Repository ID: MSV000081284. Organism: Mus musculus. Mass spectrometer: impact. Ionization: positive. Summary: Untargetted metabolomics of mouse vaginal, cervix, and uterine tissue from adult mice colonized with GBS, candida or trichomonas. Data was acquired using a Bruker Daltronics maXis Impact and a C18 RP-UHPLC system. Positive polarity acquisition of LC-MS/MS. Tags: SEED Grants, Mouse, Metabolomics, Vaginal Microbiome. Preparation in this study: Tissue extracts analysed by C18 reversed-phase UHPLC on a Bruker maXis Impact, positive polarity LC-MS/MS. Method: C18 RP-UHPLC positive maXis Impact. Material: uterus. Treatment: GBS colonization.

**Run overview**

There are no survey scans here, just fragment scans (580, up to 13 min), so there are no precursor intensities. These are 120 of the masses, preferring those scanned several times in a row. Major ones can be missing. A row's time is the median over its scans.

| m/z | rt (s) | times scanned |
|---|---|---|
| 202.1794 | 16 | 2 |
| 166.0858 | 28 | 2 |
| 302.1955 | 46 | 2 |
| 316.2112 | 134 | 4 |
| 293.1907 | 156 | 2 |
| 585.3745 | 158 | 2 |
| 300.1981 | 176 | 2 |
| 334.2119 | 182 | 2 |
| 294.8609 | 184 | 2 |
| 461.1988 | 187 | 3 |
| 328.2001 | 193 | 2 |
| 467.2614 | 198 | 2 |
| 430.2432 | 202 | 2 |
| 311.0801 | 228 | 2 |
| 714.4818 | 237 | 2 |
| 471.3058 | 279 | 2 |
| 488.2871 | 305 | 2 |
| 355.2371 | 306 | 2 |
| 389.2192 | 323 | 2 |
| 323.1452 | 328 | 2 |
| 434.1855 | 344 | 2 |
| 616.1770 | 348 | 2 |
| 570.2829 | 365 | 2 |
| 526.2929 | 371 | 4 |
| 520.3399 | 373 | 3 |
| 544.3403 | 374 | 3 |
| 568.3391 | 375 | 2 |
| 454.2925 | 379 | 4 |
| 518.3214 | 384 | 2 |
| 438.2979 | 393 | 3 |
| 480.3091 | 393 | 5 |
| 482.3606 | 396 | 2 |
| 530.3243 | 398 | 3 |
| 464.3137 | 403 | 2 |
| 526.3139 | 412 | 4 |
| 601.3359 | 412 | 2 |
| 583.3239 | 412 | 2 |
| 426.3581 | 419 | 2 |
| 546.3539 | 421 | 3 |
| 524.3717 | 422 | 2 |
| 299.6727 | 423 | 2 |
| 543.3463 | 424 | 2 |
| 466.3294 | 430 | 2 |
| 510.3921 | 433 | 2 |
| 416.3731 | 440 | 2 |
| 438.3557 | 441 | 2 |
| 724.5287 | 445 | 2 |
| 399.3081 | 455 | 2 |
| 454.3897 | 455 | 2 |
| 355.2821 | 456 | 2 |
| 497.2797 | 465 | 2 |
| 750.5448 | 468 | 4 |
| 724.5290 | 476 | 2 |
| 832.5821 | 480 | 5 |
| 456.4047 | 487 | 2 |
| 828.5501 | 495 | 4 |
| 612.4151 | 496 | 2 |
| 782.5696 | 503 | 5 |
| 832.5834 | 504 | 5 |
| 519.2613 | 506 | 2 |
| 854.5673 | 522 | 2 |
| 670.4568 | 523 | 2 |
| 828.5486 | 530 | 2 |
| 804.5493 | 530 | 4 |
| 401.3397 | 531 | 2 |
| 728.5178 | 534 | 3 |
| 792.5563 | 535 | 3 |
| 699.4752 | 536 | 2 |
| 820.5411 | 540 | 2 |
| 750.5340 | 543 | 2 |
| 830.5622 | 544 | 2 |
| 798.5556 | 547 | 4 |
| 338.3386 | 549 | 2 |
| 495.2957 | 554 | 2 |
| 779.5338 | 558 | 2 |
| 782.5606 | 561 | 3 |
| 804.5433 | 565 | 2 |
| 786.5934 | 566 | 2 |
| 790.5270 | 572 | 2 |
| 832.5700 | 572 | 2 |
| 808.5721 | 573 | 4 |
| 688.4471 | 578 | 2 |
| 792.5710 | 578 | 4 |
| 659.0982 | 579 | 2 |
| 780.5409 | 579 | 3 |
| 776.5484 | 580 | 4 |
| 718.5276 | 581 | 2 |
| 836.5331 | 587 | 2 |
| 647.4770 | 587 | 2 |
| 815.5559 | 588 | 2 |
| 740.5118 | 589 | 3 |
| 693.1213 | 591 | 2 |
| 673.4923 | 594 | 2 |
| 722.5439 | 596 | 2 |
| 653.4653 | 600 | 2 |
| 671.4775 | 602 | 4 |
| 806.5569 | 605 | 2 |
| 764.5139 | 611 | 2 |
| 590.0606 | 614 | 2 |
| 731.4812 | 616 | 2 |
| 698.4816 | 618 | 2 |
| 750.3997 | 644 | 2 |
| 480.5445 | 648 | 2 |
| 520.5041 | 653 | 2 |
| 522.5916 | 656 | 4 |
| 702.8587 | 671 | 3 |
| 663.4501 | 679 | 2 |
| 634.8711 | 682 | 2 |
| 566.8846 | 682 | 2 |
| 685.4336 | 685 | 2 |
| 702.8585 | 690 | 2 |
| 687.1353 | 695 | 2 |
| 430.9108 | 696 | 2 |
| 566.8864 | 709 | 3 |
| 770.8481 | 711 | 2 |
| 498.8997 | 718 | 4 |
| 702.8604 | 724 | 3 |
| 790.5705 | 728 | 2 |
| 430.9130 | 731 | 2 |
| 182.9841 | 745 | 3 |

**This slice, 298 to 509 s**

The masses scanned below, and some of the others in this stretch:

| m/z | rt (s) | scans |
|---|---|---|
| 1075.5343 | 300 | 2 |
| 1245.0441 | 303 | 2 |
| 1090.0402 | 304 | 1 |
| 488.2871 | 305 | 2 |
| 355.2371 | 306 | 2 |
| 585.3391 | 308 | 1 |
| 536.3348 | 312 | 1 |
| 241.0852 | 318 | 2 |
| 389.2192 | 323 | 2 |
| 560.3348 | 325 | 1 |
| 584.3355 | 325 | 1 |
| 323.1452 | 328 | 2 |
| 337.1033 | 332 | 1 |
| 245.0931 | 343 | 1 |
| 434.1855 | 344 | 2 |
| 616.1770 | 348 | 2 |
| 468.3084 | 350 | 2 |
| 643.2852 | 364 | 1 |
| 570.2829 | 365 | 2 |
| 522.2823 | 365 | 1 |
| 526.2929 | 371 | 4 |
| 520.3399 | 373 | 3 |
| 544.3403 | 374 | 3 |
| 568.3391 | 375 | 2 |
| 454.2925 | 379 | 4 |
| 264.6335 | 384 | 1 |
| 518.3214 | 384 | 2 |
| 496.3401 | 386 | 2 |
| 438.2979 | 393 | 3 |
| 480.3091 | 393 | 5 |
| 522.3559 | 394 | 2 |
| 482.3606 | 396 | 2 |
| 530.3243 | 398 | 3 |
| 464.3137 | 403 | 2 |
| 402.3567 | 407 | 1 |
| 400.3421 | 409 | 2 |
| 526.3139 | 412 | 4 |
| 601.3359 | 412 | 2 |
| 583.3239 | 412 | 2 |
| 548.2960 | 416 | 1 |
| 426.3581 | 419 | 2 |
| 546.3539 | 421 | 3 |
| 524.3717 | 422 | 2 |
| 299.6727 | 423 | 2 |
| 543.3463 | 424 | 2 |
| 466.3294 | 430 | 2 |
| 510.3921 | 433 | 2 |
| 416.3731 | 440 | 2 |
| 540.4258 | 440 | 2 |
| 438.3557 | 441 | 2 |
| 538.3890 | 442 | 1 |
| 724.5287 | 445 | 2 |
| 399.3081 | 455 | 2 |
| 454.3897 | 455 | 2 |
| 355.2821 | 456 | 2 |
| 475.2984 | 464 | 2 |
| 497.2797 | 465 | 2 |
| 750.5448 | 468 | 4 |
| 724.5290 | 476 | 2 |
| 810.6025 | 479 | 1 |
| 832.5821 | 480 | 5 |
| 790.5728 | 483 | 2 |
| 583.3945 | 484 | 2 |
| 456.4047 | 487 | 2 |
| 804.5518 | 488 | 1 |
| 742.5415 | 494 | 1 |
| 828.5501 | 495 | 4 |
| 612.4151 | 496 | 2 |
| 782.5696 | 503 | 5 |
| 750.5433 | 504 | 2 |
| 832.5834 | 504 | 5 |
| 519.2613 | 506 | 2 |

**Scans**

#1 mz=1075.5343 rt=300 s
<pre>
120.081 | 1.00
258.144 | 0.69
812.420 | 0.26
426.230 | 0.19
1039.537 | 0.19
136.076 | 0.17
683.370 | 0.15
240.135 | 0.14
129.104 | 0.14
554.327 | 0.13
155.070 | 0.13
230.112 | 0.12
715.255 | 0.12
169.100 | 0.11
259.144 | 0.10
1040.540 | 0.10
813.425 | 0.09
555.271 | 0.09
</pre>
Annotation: Low-mass fragments fit 120.081 C8H10N+.

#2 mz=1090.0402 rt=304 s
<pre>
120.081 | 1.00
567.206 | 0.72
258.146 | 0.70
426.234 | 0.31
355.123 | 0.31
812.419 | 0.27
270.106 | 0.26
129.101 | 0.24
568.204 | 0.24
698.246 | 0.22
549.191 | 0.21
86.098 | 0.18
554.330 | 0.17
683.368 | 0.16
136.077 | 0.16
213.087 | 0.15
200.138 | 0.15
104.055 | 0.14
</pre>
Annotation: Low-mass fragments fit 120.081 C8H10N+.

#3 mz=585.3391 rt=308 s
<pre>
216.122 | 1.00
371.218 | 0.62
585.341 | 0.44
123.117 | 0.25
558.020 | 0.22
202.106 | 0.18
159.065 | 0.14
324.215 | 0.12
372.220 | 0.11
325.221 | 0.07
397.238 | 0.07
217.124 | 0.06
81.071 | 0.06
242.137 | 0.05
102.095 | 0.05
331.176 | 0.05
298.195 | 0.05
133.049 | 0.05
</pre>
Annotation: Low-mass fragments fit 123.117 C9H15+, 81.071 C6H9+.

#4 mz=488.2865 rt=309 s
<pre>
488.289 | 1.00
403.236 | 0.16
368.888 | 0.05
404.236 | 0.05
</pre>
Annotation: Tentative composition C25H38N5O5+. (p = 0.53)

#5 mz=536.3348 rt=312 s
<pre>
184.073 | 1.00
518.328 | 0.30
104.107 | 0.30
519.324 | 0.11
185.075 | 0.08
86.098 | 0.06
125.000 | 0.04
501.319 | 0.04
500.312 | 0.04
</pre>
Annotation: C26H51NO8P+; most likely C26H50NO8P as [M+H]+. No structure assigned. (p = 0.80) Class: Glycerophospholipids.

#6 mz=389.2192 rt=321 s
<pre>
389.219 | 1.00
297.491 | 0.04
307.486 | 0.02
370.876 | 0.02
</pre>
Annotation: Tentative composition C21H25N8+. This scan alone may not settle the call.

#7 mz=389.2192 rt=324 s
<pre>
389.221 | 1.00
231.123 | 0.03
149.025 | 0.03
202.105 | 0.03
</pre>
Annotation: Tentative composition C23H30N2NaO2+. This scan alone may not settle the call. (p = 0.70)

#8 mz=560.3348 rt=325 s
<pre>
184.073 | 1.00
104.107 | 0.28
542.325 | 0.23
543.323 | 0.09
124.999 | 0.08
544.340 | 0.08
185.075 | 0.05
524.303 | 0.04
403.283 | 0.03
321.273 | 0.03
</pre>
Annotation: Precursor loses H2O to 542.325. Likely the lipid LPC 20:4;O (C28H50NO8P, [M+H]+). (p = 0.80)

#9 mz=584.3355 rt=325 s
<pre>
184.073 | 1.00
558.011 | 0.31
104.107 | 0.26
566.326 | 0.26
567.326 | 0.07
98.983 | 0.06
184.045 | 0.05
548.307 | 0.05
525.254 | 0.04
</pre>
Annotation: Precursor loses H2O to 566.326. C30H51NO8P+; most likely C30H50NO8P as [M+H]+. No structure assigned. (p = 0.88) Class: Glycerophospholipids. This scan alone may not settle the call.

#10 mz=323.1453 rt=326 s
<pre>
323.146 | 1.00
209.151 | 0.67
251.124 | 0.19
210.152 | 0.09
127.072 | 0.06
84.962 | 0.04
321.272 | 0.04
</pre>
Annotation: Tentative composition C15H24NaO6+. This scan alone may not settle the call. (p = 0.81)

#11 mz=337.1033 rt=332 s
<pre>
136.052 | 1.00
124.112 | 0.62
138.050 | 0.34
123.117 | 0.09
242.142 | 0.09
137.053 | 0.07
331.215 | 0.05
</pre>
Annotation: Low-mass fragments fit 124.112 C8H14N+, 123.117 C9H15+. Ranked ion formulas (unconfirmed): C16H21N2O2S2+ 0.29.

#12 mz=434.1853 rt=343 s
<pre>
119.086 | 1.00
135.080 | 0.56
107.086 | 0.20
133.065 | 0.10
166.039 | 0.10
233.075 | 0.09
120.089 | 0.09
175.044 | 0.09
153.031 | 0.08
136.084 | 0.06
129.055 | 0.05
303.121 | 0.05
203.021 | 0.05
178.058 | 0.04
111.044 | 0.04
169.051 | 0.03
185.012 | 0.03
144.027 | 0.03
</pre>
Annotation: Low-mass fragments fit 129.055 C6H9O3+, 119.086 C9H11+, 107.086 C8H11+.

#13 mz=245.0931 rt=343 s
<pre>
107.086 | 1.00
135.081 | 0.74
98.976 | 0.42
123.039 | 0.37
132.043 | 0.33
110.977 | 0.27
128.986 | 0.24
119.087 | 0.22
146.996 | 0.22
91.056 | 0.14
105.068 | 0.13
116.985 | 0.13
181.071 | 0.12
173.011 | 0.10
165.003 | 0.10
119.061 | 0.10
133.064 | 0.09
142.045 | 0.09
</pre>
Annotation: Low-mass fragments fit 119.087 C9H11+, 107.086 C8H11+.

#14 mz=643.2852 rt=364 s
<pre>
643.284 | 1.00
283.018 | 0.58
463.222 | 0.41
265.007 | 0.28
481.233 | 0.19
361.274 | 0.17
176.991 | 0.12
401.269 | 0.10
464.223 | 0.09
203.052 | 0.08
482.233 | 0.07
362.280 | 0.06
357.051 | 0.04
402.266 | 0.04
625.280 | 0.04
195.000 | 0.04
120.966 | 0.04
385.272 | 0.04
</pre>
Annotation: Precursor loses C6H10O5 to 481.233, C6H12O6 to 463.222. A weak lead: LPI 20:4, C29H49O12P, [M+Na]+. (p = 0.57)

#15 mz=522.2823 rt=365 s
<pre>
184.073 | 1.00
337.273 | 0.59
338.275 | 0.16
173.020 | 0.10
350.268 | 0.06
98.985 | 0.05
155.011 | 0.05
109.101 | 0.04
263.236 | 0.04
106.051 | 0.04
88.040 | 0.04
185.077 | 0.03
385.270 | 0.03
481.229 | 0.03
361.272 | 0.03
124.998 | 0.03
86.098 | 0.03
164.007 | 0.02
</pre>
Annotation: Fragment formulas: 350.268 C21H36NO3+, 337.273 C21H37O3+, 98.985 H4O4P+. A weak lead: LPS 18:2, C24H44NO9P, [M+H]+. (p = 0.65)

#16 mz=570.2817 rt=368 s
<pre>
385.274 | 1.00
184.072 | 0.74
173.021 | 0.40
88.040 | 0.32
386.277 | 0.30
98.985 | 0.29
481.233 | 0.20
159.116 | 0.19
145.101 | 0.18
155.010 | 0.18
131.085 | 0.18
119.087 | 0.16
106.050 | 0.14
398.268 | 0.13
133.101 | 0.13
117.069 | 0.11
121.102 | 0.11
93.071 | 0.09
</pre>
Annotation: Peaks explained: 481.233 C25H38O7P+, 173.021 C3H10O6P+, 98.985 H4O4P+, 88.040 C3H6NO2+. Likely the lipid LPS 22:6 (C28H44NO9P, [M+H]+). (p = 0.81)

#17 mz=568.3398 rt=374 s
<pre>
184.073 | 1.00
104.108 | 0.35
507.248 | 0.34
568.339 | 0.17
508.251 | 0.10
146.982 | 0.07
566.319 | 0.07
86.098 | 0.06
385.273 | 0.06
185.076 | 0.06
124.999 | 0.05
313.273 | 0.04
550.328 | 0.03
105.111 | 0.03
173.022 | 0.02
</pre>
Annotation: Likely the lipid LPC 22:6 (C30H50NO7P, [M+H]+). (p = 0.85)

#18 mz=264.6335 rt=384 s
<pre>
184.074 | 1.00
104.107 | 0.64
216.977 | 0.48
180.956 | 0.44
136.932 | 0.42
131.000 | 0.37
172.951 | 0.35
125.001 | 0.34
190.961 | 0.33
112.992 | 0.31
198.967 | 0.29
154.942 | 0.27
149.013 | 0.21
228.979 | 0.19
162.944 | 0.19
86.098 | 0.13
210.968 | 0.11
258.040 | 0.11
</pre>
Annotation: Likely inorganic or metal-containing ion. This scan alone may not settle the call. (p = 0.65)

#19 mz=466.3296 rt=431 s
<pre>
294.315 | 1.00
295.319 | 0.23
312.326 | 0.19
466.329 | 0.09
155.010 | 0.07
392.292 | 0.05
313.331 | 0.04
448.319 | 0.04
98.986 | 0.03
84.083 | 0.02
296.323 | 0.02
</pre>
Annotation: C23H49NO6P+; most likely C23H48NO6P as [M+H]+. No structure assigned. (p = 0.98).
Possible structures for C23H48NO6P [M+H]+ (probability):
  CCCCCCCCC=CCCCCCCCCNCCOP(=O)(O)OCC(O)CO (in silico): 9%
  other: 91%

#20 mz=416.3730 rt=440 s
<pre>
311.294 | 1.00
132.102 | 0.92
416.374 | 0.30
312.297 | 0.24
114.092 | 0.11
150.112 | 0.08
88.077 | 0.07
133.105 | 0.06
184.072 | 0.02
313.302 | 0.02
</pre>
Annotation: Fragments: 311.294 C20H39O2+, 132.102 C6H14NO2+. The ion is C24H50NO4+. (p = 1.00)

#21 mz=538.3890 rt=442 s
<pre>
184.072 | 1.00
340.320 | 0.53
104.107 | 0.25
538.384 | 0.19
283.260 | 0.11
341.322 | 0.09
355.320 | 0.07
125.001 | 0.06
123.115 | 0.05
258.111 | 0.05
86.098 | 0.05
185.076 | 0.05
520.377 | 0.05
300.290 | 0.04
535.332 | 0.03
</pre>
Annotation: Fragments are those of a lysophosphatidylcholine. Mass fits LPC 19:0, C27H56NO7P, as [M+H]+. The spectrum gives chain length, not branching or attachment site.

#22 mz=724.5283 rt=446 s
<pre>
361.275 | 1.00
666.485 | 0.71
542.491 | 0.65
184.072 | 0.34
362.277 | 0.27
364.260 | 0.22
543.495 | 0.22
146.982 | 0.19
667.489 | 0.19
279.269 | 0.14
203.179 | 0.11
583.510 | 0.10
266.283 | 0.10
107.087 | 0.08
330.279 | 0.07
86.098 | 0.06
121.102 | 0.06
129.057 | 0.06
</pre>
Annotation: The ion is C41H75NO7P+. (p = 0.99)

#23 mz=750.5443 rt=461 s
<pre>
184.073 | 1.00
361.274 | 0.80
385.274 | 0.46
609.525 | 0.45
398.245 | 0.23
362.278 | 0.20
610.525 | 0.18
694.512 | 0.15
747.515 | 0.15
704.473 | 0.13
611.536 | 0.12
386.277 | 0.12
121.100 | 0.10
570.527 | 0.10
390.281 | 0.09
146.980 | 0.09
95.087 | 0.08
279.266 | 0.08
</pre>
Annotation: The ion is C43H77NO7P+. (p = 0.99)

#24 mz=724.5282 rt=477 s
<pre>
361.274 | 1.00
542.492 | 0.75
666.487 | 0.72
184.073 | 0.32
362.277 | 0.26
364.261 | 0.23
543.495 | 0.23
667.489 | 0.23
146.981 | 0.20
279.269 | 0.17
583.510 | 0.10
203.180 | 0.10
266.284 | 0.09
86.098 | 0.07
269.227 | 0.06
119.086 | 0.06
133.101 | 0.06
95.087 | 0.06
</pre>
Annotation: The ion is C41H75NO7P+. (p = 0.99)

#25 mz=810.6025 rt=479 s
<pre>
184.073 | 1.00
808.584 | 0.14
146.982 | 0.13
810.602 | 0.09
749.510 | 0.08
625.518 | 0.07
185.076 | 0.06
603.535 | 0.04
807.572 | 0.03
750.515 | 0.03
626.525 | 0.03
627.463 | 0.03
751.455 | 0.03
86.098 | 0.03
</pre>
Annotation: C46H85NO8P+; most likely C46H84NO8P as [M+H]+. No structure assigned. (p = 0.94)

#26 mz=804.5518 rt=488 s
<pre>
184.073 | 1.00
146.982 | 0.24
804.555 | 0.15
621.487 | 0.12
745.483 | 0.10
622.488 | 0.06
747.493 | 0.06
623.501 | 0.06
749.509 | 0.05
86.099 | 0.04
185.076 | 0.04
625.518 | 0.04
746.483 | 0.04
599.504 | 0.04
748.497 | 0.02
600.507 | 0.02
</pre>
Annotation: Lipid PC 38:7 (C46H78NO8P, [M+H]+); chains and positions are not fixed. (p = 0.93)

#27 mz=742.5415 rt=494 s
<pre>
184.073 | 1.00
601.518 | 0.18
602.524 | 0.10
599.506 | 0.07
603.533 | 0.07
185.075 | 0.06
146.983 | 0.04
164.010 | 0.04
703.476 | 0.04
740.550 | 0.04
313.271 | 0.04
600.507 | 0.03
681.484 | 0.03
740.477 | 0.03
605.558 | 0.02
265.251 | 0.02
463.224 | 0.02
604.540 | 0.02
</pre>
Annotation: The ion is C41H77NO8P+. (p = 0.99) Class: Glycerophospholipids.

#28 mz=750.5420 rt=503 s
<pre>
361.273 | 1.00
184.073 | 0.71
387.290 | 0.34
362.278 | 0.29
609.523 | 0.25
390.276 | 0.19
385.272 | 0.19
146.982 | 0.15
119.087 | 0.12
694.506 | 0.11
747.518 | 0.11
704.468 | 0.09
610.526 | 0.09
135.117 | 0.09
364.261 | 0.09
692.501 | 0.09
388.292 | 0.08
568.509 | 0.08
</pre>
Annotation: The ion is C43H77NO7P+. (p = 0.99)

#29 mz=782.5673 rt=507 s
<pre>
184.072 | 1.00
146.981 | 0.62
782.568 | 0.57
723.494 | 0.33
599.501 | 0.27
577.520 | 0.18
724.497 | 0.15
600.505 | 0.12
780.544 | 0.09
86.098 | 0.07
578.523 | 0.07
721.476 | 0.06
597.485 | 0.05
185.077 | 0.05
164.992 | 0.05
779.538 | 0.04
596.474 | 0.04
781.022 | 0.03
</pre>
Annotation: The ion is C42H82NNaO8P+. (p = 1.00) Class: Glycerophospholipids.

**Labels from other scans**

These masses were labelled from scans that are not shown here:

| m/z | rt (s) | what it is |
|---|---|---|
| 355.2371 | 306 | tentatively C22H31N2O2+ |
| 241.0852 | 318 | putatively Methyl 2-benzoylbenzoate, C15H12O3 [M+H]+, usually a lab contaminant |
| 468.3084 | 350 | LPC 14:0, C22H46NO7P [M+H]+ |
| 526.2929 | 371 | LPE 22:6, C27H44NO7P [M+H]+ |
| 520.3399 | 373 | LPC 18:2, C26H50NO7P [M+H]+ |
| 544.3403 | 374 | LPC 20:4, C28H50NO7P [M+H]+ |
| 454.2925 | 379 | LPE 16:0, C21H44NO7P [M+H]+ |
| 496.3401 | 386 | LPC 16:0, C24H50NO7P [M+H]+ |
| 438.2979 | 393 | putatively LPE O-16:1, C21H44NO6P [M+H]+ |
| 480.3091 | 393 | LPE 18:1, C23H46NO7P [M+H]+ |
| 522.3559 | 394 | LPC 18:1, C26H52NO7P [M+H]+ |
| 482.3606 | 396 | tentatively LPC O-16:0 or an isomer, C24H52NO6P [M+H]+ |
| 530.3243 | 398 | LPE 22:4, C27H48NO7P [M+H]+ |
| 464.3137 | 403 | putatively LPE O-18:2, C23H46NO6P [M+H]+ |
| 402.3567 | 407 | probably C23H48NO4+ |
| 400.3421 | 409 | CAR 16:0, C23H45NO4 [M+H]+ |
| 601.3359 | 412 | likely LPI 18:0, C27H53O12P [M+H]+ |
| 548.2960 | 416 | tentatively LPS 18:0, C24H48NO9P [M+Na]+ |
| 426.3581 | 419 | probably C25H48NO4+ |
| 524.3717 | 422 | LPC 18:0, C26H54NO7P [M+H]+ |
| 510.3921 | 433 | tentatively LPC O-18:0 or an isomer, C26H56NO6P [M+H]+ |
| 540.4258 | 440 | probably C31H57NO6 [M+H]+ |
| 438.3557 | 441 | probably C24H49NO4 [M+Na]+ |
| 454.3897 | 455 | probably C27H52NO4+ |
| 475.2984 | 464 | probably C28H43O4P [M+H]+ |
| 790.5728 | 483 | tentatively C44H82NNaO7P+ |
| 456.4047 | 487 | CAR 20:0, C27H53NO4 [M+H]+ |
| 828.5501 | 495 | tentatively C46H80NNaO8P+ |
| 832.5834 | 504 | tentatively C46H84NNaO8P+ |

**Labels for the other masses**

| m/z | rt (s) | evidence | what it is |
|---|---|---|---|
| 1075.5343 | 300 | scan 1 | unlabelled |
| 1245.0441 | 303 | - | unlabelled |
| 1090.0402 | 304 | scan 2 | unlabelled |
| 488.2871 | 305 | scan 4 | tentatively C25H38N5O5+ |
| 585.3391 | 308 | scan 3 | unlabelled |
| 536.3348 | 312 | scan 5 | probably C26H50NO8P [M+H]+ |
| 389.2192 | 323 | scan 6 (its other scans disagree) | tentatively C21H25N8+ |
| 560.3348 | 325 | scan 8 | likely LPC 20:4;O, C28H50NO8P [M+H]+ |
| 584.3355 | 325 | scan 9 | probably C30H50NO8P [M+H]+ |
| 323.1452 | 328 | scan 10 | tentatively C15H24NaO6+ |
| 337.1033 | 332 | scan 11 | unlabelled |
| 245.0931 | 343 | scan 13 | unlabelled |
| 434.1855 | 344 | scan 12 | unlabelled |
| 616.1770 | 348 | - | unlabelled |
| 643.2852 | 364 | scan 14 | tentatively LPI 20:4, C29H49O12P [M+Na]+ |
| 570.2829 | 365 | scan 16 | likely LPS 22:6, C28H44NO9P [M+H]+ |
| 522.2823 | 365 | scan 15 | tentatively LPS 18:2, C24H44NO9P [M+H]+ |
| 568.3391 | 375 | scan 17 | likely LPC 22:6, C30H50NO7P [M+H]+ |
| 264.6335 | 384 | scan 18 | probably an inorganic or metal-containing ion |
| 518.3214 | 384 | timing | probably [M+Na]+ of the molecule that gives 496.3401 (LPC 16:0) |
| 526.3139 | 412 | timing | probably [M+H]+ of the molecule that gives 548.2960 (tentatively LPS 18:0) |
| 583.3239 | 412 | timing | probably [M+H-H2O]+ of the molecule that gives 601.3359 (likely LPI 18:0) |
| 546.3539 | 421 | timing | probably [M+Na]+ of the molecule that gives 524.3717 (LPC 18:0) |
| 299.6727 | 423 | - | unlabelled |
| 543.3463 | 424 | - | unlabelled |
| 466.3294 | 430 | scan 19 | probably C23H48NO6P [M+H]+ |
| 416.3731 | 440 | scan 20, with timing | probably [M+H]+ of the molecule that gives 438.3557 (C24H49NO4) |
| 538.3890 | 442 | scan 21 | LPC 19:0, C27H56NO7P [M+H]+ |
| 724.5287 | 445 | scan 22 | C41H75NO7P+ |
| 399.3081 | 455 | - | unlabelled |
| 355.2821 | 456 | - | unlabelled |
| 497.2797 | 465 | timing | probably [M+Na]+ of the molecule that gives 475.2984 (C28H43O4P) |
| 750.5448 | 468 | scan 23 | C43H77NO7P+ |
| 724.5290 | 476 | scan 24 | C41H75NO7P+ |
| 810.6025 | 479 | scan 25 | probably C46H84NO8P [M+H]+ |
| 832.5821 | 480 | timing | probably [M+Na]+ of the molecule that gives 810.6025 (C46H84NO8P) |
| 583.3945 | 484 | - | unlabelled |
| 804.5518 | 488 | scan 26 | PC 38:7, C46H78NO8P [M+H]+ |
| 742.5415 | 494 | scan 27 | C41H77NO8P+ |
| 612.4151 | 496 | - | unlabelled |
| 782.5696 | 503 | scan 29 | C42H82NNaO8P+ |
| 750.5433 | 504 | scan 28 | C43H77NO7P+ |
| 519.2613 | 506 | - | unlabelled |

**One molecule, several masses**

- At 386 s, 2 masses probably come from one molecule, LPC 16:0 (C24H50NO7P): 496.3401 [M+H]+ and 518.3214 [M+Na]+.
- At 412 s, 2 masses probably come from one molecule, likely LPI 18:0 (C27H53O12P): 601.3359 [M+H]+ and 583.3239 [M+H-H2O]+.
- At 416 s, 2 masses probably come from one molecule, tentatively LPS 18:0 (C24H48NO9P): 548.2960 [M+Na]+ and 526.3139 [M+H]+.
- At 422 s, 2 masses probably come from one molecule, LPC 18:0 (C26H54NO7P): 524.3717 [M+H]+ and 546.3539 [M+Na]+.
- At 441 s, 2 masses probably come from one molecule, C24H49NO4: 438.3557 [M+Na]+ and 416.3731 [M+H]+.
- At 464 s, 2 masses probably come from one molecule, C28H43O4P: 475.2984 [M+H]+ and 497.2797 [M+Na]+.
- At 479 s, 2 masses probably come from one molecule, C46H84NO8P: 810.6025 [M+H]+ and 832.5821 [M+Na]+.